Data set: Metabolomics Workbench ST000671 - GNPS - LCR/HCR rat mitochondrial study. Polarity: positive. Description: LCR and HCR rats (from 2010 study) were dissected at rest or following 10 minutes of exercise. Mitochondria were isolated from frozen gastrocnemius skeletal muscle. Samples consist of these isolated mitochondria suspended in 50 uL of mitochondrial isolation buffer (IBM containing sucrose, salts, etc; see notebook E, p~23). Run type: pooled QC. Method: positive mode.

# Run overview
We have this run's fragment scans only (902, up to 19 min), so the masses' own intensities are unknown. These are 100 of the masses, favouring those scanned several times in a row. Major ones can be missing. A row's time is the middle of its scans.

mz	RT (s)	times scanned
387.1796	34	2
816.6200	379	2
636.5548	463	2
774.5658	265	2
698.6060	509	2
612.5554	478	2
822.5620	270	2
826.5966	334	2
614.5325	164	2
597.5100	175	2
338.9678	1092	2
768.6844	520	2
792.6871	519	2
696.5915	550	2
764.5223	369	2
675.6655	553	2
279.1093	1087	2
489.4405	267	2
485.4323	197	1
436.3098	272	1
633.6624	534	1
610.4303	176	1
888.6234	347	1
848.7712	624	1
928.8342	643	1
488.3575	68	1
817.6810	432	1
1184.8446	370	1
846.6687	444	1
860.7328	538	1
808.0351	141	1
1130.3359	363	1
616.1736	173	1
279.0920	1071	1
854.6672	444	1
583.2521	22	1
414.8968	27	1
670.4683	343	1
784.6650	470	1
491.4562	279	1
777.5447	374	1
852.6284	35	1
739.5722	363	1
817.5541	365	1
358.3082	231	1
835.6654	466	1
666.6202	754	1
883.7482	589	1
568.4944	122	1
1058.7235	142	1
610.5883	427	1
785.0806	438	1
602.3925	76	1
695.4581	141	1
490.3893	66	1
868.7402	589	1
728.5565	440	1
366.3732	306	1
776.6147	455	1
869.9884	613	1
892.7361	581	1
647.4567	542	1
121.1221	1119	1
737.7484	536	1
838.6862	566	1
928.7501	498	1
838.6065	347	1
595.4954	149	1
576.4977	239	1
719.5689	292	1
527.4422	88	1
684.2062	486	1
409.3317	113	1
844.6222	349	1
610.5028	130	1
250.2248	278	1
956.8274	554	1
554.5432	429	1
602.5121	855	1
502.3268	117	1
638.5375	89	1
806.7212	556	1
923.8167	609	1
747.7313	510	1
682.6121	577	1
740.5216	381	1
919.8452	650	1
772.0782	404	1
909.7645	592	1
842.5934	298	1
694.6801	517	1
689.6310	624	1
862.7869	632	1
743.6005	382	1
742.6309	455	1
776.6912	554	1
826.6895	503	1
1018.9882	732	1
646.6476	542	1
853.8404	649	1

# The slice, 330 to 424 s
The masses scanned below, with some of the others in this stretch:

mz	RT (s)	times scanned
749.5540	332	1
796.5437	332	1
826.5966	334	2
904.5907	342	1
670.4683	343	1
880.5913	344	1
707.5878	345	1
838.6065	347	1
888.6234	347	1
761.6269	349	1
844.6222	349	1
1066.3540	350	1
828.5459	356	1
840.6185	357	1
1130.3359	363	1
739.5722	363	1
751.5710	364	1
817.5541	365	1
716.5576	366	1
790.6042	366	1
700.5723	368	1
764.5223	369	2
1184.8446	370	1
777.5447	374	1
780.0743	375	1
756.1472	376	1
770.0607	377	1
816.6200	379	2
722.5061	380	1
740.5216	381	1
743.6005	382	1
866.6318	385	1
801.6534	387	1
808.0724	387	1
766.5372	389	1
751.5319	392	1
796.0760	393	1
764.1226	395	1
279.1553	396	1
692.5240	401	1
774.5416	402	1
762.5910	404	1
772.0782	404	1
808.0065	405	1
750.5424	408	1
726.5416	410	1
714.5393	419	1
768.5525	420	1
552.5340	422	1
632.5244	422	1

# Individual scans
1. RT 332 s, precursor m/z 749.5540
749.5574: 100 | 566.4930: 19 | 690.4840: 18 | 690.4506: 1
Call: C41H79N2NaO6P+; most likely C41H79N2O6P as [M+Na]+. No structure assigned. Confidence 0.99. Likely class: Sphingolipids.

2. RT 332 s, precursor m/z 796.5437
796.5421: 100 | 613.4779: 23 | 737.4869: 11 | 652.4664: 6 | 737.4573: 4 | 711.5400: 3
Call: Tentatively the lipid PC 34:2;O (C42H80NO9P, [M+Na]+). Confidence 0.53.

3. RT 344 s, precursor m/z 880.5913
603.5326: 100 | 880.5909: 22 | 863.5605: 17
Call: phosphatidylinositol; PI 36:2; C45H83O13P; [M+NH4]+.

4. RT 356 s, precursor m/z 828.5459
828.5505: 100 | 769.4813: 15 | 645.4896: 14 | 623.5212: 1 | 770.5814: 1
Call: C46H80NNaO8P+; most likely C46H80NO8P as [M+Na]+. No structure assigned. Confidence 0.91. Likely class: Glycerophospholipids.

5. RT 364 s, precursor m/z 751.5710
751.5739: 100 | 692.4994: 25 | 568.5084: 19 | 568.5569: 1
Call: [M+Na]+ of SM 36:2;O2, C41H81N2O6P. Confidence 0.97.

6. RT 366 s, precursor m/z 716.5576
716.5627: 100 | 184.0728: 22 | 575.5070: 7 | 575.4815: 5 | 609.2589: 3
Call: C40H79NO7P+; most likely C40H78NO7P as [M+H]+. No structure assigned. Confidence 0.84. Likely class: Glycerophospholipids.

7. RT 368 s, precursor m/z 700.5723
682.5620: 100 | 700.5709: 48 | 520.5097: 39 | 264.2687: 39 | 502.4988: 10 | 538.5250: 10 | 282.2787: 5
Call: HexCer 18:1;O2/16:0, C40H77NO8, [M+H]+; hexosylceramide by its class-specific fragments. Double-bond positions are not determined.

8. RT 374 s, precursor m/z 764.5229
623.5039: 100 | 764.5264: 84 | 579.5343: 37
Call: Ion formula C43H75NO8P+; adduct and structure open. Confidence 0.98. Likely class: Glycerophospholipids.

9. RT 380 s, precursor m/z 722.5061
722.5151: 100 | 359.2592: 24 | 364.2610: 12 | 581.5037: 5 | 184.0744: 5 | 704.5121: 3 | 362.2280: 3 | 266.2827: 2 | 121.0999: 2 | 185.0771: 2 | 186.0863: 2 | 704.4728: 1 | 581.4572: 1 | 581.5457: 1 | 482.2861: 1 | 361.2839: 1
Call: Ion formula C41H73NO7P+; adduct and structure open. Confidence 1.00. Likely class: Glycerophospholipids.

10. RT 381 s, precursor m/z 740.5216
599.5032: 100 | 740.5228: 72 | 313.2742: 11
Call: Ion formula C41H75NO8P+; adduct and structure open. Confidence 1.00. Likely class: Glycerophospholipids.

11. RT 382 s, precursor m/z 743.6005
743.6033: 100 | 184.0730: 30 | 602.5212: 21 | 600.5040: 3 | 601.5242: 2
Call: C42H84N2O6P+; most likely C42H83N2O6P as [M+H]+. No structure assigned. Confidence 0.98.

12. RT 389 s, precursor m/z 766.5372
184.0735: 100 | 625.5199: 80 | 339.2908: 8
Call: Ion formula C43H77NO8P+; adduct and structure open. Confidence 1.00. Likely class: Glycerophospholipids.

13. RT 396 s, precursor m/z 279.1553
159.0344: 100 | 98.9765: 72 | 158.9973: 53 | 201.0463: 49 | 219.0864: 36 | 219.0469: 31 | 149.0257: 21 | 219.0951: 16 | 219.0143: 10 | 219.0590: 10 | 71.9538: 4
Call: Reads as calcium adduct ion (CaC10H27N2O4+). Confidence 0.73.

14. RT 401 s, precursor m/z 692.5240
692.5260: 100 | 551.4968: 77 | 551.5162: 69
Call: Tentatively the lipid PE 32:0 (C37H74NO8P, [M+H]+). This scan alone may not settle the call. Confidence 0.61.

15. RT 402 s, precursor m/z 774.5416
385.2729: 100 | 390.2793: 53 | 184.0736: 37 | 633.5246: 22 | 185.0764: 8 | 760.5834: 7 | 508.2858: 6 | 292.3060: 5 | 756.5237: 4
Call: Ion formula C45H77NO7P+; adduct and structure open. Confidence 1.00. Likely class: Glycerophospholipids.

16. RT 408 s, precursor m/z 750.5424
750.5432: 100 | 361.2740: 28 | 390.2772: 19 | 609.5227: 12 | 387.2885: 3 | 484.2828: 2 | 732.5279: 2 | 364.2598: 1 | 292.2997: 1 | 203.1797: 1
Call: C43H77NO7P+; most likely C43H76NO7P as [M+H]+. No structure assigned. Confidence 0.99. Likely class: Glycerophospholipids.

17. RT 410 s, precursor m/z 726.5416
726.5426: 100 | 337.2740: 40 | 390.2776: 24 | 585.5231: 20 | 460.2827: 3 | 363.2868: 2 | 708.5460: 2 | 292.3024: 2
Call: [M+H]+ of PE O-36:4, C41H76NO7P. Confidence 0.99.

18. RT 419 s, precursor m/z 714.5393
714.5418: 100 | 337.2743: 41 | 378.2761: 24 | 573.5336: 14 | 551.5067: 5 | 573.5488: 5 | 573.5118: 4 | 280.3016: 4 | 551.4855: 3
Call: Ion formula C40H77NO7P+; adduct and structure open. Confidence 0.99. Likely class: Glycerophospholipids.

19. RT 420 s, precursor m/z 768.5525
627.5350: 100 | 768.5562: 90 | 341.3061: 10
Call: Ion formula C43H79NO8P+; adduct and structure open. Confidence 0.98. Likely class: Glycerophospholipids.

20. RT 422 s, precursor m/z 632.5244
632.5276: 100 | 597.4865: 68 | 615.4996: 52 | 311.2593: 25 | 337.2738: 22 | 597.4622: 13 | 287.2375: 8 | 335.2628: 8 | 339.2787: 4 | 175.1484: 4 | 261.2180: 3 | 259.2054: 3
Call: C39H70NO5+; most likely C39H66O5 as [M+NH4]+. No structure assigned. Confidence 0.94. Likely class: Glycerolipids.

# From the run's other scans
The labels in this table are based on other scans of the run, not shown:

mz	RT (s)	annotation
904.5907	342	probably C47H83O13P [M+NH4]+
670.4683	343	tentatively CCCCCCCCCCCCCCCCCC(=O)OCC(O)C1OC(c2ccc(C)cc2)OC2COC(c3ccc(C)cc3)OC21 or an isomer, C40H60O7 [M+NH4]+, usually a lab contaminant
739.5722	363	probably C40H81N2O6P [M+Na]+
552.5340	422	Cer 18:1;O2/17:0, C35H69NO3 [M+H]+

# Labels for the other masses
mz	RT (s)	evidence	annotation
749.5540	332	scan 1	probably C41H79N2O6P [M+Na]+
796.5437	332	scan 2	tentatively PC 34:2;O, C42H80NO9P [M+Na]+
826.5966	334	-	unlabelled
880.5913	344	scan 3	PI 36:2, C45H83O13P [M+NH4]+
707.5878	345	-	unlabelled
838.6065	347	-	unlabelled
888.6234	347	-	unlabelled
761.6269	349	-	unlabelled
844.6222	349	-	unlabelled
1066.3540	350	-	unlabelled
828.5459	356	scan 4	probably C46H80NO8P [M+Na]+
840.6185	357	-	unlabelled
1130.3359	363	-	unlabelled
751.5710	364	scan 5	SM 36:2;O2, C41H81N2O6P [M+Na]+
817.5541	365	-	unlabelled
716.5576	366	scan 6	probably C40H78NO7P [M+H]+
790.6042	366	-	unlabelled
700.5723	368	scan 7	HexCer 18:1;O2/16:0, C40H77NO8 [M+H]+
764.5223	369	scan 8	C43H75NO8P+
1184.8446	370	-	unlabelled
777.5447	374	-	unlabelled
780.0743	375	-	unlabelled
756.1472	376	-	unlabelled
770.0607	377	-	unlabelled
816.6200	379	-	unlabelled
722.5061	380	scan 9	C41H73NO7P+
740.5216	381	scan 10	C41H75NO8P+
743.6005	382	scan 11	probably C42H83N2O6P [M+H]+
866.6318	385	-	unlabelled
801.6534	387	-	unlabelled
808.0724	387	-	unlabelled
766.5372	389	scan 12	C43H77NO8P+
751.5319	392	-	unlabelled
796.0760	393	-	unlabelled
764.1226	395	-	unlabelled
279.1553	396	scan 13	probably a calcium adduct ion
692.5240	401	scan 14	tentatively PE 32:0, C37H74NO8P [M+H]+
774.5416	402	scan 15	C45H77NO7P+
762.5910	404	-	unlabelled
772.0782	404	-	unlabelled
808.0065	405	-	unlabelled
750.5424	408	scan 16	probably C43H76NO7P [M+H]+
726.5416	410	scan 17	PE O-36:4, C41H76NO7P [M+H]+
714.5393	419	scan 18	C40H77NO7P+
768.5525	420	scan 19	C43H79NO8P+
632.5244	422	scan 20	probably C39H66O5 [M+NH4]+